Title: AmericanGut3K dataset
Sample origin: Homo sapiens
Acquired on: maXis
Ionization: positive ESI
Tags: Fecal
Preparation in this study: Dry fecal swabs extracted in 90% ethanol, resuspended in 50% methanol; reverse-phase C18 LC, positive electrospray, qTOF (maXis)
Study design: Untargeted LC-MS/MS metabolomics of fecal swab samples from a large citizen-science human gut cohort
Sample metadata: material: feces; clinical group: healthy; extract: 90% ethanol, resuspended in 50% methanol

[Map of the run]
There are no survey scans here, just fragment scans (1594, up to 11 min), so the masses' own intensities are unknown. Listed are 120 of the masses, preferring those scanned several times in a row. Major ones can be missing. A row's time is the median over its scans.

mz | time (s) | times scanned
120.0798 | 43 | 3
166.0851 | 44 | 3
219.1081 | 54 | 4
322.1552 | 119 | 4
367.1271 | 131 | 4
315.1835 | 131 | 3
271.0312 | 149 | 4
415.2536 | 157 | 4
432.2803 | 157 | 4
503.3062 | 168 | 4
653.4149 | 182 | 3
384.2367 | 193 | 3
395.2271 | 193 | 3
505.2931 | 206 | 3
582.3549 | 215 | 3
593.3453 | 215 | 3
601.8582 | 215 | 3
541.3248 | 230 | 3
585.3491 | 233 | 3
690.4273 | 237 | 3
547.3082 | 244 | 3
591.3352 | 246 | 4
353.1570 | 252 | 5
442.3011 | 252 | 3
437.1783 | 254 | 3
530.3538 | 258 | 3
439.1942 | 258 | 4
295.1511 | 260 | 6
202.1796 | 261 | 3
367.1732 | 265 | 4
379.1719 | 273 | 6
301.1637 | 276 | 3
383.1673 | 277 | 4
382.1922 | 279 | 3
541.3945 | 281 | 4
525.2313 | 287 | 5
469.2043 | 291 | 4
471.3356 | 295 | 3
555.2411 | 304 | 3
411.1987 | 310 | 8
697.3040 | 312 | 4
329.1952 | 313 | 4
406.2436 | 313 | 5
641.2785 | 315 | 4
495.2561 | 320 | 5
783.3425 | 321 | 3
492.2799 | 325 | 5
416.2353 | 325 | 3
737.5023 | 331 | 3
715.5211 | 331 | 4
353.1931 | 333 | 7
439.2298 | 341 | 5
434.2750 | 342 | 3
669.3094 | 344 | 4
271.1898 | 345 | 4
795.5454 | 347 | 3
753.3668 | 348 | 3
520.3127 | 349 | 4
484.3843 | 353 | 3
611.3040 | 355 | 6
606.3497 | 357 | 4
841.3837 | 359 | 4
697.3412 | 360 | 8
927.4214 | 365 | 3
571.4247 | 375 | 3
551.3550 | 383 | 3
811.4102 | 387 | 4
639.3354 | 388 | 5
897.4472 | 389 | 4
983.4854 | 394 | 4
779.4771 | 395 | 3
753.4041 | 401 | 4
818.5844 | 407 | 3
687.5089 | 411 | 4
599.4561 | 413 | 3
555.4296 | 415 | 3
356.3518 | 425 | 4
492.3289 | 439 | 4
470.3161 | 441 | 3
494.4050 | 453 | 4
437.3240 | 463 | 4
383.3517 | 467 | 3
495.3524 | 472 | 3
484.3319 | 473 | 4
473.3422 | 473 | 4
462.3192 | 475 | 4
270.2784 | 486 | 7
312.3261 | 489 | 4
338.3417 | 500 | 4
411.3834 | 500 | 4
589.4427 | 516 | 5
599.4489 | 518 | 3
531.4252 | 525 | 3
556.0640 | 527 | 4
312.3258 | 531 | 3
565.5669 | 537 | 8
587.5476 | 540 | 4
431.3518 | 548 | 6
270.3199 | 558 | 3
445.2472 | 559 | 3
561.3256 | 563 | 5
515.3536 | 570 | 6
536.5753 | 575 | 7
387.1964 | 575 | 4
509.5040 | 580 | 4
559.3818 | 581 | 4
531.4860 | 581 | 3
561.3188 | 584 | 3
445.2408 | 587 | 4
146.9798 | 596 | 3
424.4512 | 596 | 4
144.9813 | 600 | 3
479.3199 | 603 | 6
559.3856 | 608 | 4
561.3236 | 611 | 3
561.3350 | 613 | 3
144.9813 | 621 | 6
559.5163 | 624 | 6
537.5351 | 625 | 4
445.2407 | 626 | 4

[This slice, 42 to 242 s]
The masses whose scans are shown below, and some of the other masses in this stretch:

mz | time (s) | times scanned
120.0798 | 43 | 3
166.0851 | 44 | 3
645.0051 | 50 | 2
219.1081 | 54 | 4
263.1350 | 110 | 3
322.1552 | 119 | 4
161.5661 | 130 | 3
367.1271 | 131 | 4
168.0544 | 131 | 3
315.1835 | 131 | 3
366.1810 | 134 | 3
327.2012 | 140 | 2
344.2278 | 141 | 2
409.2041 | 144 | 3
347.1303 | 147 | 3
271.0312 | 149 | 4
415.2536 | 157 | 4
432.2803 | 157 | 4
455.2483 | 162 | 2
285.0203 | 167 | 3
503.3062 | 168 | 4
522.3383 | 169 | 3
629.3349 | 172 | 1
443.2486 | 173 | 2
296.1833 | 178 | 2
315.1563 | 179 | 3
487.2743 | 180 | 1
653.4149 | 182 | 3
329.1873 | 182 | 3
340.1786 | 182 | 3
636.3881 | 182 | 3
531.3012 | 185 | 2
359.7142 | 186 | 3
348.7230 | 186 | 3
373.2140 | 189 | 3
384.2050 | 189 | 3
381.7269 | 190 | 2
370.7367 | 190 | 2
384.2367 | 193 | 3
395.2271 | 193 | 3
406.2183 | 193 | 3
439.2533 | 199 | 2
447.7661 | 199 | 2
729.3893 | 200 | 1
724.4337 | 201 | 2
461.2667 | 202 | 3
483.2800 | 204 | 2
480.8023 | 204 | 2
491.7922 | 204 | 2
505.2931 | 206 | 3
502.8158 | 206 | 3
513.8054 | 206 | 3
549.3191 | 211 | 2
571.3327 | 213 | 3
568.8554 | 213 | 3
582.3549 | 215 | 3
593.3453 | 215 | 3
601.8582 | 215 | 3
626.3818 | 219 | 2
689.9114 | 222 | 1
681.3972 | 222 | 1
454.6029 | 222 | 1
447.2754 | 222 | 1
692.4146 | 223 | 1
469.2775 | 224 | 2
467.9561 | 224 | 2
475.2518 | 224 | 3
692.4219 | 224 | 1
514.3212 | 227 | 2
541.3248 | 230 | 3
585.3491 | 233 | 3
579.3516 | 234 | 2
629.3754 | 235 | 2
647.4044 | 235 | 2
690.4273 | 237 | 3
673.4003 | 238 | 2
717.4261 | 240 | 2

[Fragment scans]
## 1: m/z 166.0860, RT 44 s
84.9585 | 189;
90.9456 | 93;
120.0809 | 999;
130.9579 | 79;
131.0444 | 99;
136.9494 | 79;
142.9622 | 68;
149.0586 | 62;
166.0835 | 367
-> Likely formula C9H11NO2 ([M+H]+, ion C9H12NO2+).
Possible structures (probability): Phenylalanine, NC(Cc1ccccc1)C(=O)O as [M+H]+ (0.29); Cinnamic acid, O=C(O)C=Cc1ccccc1 as [M+NH4]+ (0.08); other (0.63)

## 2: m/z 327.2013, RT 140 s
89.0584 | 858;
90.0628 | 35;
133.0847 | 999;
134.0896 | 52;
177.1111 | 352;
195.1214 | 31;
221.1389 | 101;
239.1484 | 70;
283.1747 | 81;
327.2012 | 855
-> Assigned ions: 221.1389 C10H21O5+, 133.0847 C6H13O3+. heptaethylene glycol, OCCOCCOCCOCCOCCOCCOCCO; C14H30O8, [M+H]+. No standard was run.
Possible structures for C14H30O8 [M+H]+ (probability): heptaethylene glycol, OCCOCCOCCOCCOCCOCCOCCO (0.96); other (0.04)

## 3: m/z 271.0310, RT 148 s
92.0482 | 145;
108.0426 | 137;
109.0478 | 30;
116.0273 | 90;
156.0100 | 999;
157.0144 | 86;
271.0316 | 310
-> C9H10N4O2S2, seen as [M+H]+. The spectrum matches sulfamethizole, n1nc(NS(=O)(=O)c2ccc(N)cc2)sc1C (MSI level 2).

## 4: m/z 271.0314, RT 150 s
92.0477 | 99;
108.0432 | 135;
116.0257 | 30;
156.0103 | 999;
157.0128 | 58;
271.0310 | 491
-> Fragments: 156.0103 C6H6NO2S+, 108.0432 C6H6NO+. Neutral formula C9H10N4O2S2 ([M+H]+); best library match sulfamethizole, SMILES Cc1nnc(NS(=O)(=O)c2ccc(N)cc2)s1.

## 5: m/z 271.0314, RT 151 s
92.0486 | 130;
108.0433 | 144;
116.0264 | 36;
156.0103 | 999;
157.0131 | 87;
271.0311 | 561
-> Fragments: 156.0103 C6H6NO2S+, 116.0264 C3H6N3S+, 108.0433 C6H6NO+, 92.0486 C6H6N+. [M+H]+, C9H10N4O2S2, Cc1nnc(NS(=O)(=O)c2ccc(N)cc2)s1, sulfamethizole [level 2]

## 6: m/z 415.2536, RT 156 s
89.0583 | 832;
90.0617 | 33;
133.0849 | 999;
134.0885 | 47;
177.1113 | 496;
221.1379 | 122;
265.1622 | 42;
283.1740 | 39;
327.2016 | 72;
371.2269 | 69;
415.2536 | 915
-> Peaks explained: 327.2016 C14H31O8+, 221.1379 C10H21O5+, 133.0849 C6H13O3+. Putatively Nonaethylene glycol (C18H38O10, [M+H]+): OCCOCCOCCOCCOCCOCCOCCOCCOCCO

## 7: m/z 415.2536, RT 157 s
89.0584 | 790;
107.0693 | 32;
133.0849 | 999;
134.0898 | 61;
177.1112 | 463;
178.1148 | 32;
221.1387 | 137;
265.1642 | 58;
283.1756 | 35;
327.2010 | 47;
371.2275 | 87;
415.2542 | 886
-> Peaks explained: 371.2275 C16H35O9+, 327.2010 C14H31O8+, 283.1756 C12H27O7+, 265.1642 C12H25O6+, 221.1387 C10H21O5+, 133.0849 C6H13O3+. Neutral formula C18H38O10 ([M+H]+); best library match Nonaethylene glycol, SMILES OCCOCCOCCOCCOCCOCCOCCOCCOCCO.

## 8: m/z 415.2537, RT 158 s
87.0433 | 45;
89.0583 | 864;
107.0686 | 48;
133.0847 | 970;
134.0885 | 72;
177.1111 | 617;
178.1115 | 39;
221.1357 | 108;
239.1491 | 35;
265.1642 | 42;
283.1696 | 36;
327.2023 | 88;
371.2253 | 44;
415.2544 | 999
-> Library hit: Nonaethylene glycol; C18H38O10; [M+H]+; O(CCO)CCOCCOCCOCCOCCOCCOCCOCCO.

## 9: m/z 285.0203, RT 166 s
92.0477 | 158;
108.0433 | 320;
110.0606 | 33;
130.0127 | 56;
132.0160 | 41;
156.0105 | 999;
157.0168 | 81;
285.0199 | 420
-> Fragment formulas: 156.0105 C6H6NO2S+, 110.0606 C6H8NO+, 108.0433 C6H6NO+. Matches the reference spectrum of Sulfachloropyridazine. Formula C10H9ClN4O2S, ion [M+H]+, structure Nc1ccc(S(=O)(=O)Nc2ccc(Cl)nn2)cc1. The spectrum does not separate it from Sulfaclozine (Nc1ccc(S(=O)(=O)Nc2cncc(Cl)n2)cc1).

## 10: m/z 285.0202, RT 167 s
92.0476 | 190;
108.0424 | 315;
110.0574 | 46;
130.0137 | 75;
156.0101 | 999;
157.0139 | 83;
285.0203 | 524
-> Neutral formula C10H9ClN4O2S ([M+H]+); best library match Sulfachloropyridazine, SMILES Nc1ccc(S(=O)(=O)Nc2ccc(Cl)nn2)cc1. Could also be Sulfaclozine (Nc1ccc(S(=O)(=O)Nc2cncc(Cl)n2)cc1).

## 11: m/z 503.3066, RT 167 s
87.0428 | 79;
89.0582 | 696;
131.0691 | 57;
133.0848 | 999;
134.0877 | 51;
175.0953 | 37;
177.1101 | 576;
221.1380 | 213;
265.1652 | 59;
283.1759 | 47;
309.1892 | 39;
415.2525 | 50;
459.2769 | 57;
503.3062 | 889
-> Assigned product ions: 265.1652 C12H25O6+, 221.1380 C10H21O5+, 133.0848 C6H13O3+, 87.0428 C4H7O2+. [M+H]+ of undecaethylene glycol (C22H46O12); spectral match. C(O)COCCOCCOCCOCCOCCOCCOCCOCCOCCOCCO

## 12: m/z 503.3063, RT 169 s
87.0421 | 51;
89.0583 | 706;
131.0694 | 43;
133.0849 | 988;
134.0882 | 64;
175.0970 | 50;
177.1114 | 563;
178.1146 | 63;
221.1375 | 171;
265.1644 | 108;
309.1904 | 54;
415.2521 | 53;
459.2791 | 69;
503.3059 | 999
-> Fragment formulas: 265.1644 C12H25O6+, 221.1375 C10H21O5+, 175.0970 C8H15O4+, 133.0849 C6H13O3+. Neutral formula C22H46O12 ([M+H]+); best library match undecaethylene glycol, SMILES C(COCCOCCOCCOCCOCCOCCO)OCCOCCOCCOCCO.

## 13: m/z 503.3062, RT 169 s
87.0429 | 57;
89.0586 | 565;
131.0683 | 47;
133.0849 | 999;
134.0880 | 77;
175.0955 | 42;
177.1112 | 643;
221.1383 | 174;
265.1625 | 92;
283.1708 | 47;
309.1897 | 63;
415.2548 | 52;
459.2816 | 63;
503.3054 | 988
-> Fragments: 221.1383 C10H21O5+, 133.0849 C6H13O3+, 89.0586 C4H9O2+. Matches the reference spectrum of undecaethylene glycol. Formula C22H46O12, ion [M+H]+, structure OCCOCCOCCOCCOCCOCCOCCOCCOCCOCCOCCO.

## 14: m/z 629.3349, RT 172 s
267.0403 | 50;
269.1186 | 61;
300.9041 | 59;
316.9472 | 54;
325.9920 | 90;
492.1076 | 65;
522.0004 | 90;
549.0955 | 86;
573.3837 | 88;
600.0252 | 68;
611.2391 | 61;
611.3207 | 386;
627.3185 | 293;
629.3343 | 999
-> Neutral losses: H2O to 611.3207. Formula: undetermined. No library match.

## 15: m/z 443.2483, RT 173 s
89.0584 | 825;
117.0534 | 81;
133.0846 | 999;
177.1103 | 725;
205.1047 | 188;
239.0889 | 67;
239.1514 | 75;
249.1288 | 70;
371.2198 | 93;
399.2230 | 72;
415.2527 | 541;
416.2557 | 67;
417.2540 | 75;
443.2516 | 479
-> Neutral losses: CO to 415.2527. Best ion formula, uncertain: C19H39O11+. This scan alone may not settle the call.

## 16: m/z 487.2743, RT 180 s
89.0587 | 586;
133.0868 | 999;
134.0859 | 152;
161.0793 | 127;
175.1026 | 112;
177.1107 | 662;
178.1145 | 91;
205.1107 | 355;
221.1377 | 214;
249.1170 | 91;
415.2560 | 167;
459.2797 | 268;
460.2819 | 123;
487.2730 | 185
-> Neutral losses: CO to 459.2797. Fragment formulas: 459.2797 C20H43O11+, 221.1377 C10H21O5+, 89.0587 C4H9O2+. Best ion formula, uncertain: C21H43O12+.

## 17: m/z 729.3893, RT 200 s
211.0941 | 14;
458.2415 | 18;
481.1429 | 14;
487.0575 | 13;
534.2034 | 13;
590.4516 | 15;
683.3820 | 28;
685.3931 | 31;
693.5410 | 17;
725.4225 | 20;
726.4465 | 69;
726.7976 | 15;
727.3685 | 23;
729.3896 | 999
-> Neutral losses: CH2O2 to 683.3820. Best ion formula, uncertain: C31H62NaO17+. Another ion of the same compound would help confirm this.

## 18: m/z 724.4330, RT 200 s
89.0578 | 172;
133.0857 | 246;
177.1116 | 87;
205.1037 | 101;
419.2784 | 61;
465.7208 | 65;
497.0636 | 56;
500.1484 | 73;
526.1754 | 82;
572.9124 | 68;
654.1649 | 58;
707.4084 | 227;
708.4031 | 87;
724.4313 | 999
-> Neutral losses: NH3 to 707.4084. Best ion formula, uncertain: C31H66NO17+. This scan alone may not settle the call.

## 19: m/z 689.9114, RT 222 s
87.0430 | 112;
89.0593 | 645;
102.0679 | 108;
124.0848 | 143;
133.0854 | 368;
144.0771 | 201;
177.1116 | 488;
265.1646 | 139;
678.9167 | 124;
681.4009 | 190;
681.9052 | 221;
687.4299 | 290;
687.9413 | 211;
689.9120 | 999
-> By mass alone: 89.0593 C4H9O2+, 87.0430 C4H7O2+. Often a marker: 89.0593 (polyethylene glycol unit); isomers are possible. Formula: undetermined. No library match.

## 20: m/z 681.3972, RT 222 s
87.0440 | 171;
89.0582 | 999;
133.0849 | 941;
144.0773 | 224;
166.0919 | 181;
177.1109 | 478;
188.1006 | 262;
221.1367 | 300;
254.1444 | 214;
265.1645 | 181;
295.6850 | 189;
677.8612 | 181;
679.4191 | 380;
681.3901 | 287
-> By mass alone: 87.0440 C4H7O2+. Formula: undetermined. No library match.

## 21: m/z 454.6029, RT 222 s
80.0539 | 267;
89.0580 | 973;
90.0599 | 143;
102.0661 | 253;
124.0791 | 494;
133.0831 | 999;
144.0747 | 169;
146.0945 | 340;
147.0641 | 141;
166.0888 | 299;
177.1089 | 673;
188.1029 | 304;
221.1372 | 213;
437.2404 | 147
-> Formula: undetermined. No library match.

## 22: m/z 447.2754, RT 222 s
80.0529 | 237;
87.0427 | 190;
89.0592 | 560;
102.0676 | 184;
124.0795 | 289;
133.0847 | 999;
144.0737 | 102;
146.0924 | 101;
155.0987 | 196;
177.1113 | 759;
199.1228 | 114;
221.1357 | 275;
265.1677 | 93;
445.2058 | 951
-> Best ion formula, uncertain: C26H39O6+. This scan alone may not settle the call.

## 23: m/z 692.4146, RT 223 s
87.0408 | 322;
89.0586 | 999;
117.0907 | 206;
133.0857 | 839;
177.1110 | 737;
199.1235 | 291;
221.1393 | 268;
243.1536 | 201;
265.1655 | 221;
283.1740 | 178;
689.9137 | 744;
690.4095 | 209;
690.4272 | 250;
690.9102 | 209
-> Best ion formula, uncertain: C42H54N5O4+. This scan alone may not settle the call.

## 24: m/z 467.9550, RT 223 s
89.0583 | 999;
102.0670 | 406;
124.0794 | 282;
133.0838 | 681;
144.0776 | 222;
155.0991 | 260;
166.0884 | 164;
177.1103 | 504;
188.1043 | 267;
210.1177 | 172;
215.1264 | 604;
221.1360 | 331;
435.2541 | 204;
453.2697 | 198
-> Formula: undetermined. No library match.

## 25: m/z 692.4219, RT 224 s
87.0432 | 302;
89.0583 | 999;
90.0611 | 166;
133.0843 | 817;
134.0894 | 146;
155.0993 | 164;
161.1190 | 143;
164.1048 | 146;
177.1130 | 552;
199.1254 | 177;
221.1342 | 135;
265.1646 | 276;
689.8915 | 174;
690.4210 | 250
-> Best ion formula, uncertain: C34H62NO13+. This scan alone may not settle the call.

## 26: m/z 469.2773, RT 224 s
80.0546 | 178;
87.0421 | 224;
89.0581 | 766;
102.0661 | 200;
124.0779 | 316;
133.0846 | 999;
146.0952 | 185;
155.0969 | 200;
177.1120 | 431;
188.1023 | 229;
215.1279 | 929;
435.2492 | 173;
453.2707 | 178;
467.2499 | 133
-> Best ion formula, uncertain: C25H41O8+. This scan alone may not settle the call.

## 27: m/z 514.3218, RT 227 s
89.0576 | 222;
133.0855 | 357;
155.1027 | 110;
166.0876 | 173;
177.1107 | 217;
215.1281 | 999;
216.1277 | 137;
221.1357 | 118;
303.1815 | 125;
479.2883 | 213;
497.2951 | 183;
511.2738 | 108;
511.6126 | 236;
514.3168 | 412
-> Likely formula C23H44O11 ([M+NH4]+, ion C23H48NO11+).
Possible structures for C23H44O11 [M+NH4]+ (probability): O=C(O)CCCCCCCC(=O)OCCOCCOCCOCCOCCOCCOCCO (in silico) (0.20); other (0.80)

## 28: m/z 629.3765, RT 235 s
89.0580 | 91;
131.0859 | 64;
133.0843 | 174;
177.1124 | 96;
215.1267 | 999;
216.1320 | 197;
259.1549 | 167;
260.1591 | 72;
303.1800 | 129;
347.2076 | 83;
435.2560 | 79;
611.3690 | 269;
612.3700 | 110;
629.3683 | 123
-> Likely formula C29H56O14 ([M+H]+, ion C29H57O14+).
Possible structures for C29H56O14 [M+H]+ (probability): O=C(O)CCCCCCCC(=O)OCCOCCOCCOCCOCCOCCOCCOCCOCCOCCO (in silico) (0.20); other (0.80)

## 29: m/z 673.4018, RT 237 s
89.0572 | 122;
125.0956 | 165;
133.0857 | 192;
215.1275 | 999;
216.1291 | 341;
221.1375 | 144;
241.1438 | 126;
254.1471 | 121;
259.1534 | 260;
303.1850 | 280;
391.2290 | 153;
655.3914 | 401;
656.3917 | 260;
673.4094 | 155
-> Peaks explained: 655.3914 C31H59O14+, 259.1534 C13H23O5+, 215.1275 C11H19O4+. Likely formula C31H60O15 ([M+H]+, ion C31H61O15+).
Possible structures for C31H60O15 [M+H]+ (probability): O=C(O)CCCCCCCC(=O)OCCOCCOCCOCCOCCOCCOCCOCCOCCOCCOCCO (in silico) (0.22); other (0.78)

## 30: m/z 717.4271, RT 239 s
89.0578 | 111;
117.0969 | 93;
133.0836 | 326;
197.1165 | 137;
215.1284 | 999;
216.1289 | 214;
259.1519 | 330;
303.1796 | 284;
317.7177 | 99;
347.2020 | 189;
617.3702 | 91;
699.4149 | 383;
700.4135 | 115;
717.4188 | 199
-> Assigned product ions: 699.4149 C33H63O15+, 259.1519 C13H23O5+, 215.1284 C11H19O4+. Likely formula C33H64O16 ([M+H]+, ion C33H65O16+).
Possible structures for C33H64O16 [M+H]+ (probability): O=C(O)CCCCCCCC(=O)OCCOCCOCCOCCOCCOCCOCCOCCOCCOCCOCCOCCO (in silico) (0.21); other (0.79)

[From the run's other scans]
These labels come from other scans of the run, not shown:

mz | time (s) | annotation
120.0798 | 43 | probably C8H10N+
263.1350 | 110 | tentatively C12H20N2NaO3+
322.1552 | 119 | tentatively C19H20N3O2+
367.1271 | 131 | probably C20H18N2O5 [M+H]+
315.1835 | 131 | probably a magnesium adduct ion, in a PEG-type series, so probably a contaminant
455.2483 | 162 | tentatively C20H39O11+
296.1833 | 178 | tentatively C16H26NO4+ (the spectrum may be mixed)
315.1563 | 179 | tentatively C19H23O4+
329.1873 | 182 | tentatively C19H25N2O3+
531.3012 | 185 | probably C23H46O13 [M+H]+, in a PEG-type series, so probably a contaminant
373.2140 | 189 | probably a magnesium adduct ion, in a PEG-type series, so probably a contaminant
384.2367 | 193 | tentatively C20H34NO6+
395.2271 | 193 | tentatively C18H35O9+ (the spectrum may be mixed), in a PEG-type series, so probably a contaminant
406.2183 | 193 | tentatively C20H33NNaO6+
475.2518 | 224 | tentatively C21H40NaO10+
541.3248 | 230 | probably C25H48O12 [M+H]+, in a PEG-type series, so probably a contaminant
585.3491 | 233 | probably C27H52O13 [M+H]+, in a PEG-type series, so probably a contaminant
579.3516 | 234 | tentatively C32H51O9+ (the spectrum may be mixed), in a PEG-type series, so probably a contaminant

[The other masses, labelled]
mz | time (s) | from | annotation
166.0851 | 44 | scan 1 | probably C9H11NO2 [M+H]+
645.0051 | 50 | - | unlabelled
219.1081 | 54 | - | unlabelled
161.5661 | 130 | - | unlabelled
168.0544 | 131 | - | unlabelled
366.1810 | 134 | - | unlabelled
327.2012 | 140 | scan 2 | heptaethylene glycol, C14H30O8 [M+H]+, usually a lab contaminant
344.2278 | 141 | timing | probably [M+NH4]+ of the molecule that gives 327.2012 (heptaethylene glycol), usually a lab contaminant
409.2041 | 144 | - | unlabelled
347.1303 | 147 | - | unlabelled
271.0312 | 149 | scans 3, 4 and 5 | putatively sulfamethizole, C9H10N4O2S2 [M+H]+, often an added standard
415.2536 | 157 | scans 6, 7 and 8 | putatively Nonaethylene glycol, C18H38O10 [M+H]+, usually a lab contaminant
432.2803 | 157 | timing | probably [M+NH4]+ of the molecule that gives 415.2536 (putatively Nonaethylene glycol), usually a lab contaminant
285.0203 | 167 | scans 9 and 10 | putatively Sulfachloropyridazine or an isomer, C10H9ClN4O2S [M+H]+, often an added standard
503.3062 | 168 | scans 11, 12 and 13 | putatively undecaethylene glycol, C22H46O12 [M+H]+, usually a lab contaminant
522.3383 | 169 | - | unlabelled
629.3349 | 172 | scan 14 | unlabelled
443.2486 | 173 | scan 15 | tentatively C19H39O11+, in a PEG-type series, so probably a contaminant
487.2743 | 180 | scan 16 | tentatively C21H43O12+, in a PEG-type series, so probably a contaminant
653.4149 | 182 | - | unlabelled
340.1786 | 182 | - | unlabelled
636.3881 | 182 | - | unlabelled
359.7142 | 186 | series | probably a PEG-type polymer or detergent, in a series 44.026 Da apart in neutral mass
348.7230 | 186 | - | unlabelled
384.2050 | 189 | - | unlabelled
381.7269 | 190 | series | probably a PEG-type polymer or detergent, in a series 44.026 Da apart in neutral mass
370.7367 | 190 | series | probably a PEG-type polymer or detergent, in a series 44.026 Da apart in neutral mass
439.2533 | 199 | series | probably a PEG-type polymer or detergent, in a series 44.026 Da apart in neutral mass
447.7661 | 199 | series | probably a PEG-type polymer or detergent, in a series 44.026 Da apart in neutral mass
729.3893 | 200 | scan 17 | tentatively C31H62NaO17+
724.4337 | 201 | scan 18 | tentatively C31H66NO17+
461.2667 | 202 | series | probably a PEG-type polymer or detergent, in a series 44.026 Da apart in neutral mass
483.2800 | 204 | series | probably a PEG-type polymer or detergent, in a series 44.026 Da apart in neutral mass
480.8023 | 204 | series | probably a PEG-type polymer or detergent, in a series 44.026 Da apart in neutral mass
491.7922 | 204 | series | probably a PEG-type polymer or detergent, in a series 44.026 Da apart in neutral mass
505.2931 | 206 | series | probably a PEG-type polymer or detergent, in a series 44.026 Da apart in neutral mass
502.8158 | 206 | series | probably a PEG-type polymer or detergent, in a series 44.026 Da apart in neutral mass
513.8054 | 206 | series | probably a PEG-type polymer or detergent, in a series 44.026 Da apart in neutral mass
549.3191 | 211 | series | probably a PEG-type polymer or detergent, in a series 44.026 Da apart in neutral mass
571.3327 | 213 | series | probably a PEG-type polymer or detergent, in a series 44.026 Da apart in neutral mass
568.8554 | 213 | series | probably a PEG-type polymer or detergent, in a series 44.026 Da apart in neutral mass
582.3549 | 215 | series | probably a PEG-type polymer or detergent, in a series 44.026 Da apart in neutral mass
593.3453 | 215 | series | probably a PEG-type polymer or detergent, in a series 44.026 Da apart in neutral mass
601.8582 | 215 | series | probably a PEG-type polymer or detergent, in a series 44.026 Da apart in neutral mass
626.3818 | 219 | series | probably a PEG-type polymer or detergent, in a series 44.026 Da apart in neutral mass
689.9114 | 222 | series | probably a PEG-type polymer or detergent, in a series 44.026 Da apart in neutral mass
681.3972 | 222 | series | probably a PEG-type polymer or detergent, in a series 44.026 Da apart in neutral mass
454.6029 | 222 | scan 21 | unlabelled
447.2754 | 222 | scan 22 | tentatively C26H39O6+, in a PEG-type series, so probably a contaminant
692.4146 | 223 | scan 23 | tentatively C42H54N5O4+
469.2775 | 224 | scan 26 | tentatively C25H41O8+
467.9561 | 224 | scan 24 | unlabelled
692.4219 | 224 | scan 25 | tentatively C34H62NO13+, in a PEG-type series, so probably a contaminant
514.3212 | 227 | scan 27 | probably C23H44O11 [M+NH4]+
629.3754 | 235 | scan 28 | probably C29H56O14 [M+H]+, in a PEG-type series, so probably a contaminant
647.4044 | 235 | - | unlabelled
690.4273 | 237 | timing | probably [M+NH4]+ of the molecule that gives 673.4003 (C31H60O15), in a PEG-type series, so probably a contaminant
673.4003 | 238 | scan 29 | probably C31H60O15 [M+H]+, in a PEG-type series, so probably a contaminant
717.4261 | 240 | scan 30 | probably C33H64O16 [M+H]+

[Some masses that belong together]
- At 140 s, 2 masses probably come from one molecule, heptaethylene glycol (C14H30O8), usually a lab contaminant: 327.2012 [M+H]+ and 344.2278 [M+NH4]+.
- At 157 s, 2 masses probably come from one molecule, putatively Nonaethylene glycol (C18H38O10), usually a lab contaminant: 415.2536 [M+H]+ and 432.2803 [M+NH4]+.
- At 238 s, 2 masses probably come from one molecule, C31H60O15, in a PEG-type series, so probably a contaminant: 673.4003 [M+H]+ and 690.4273 [M+NH4]+.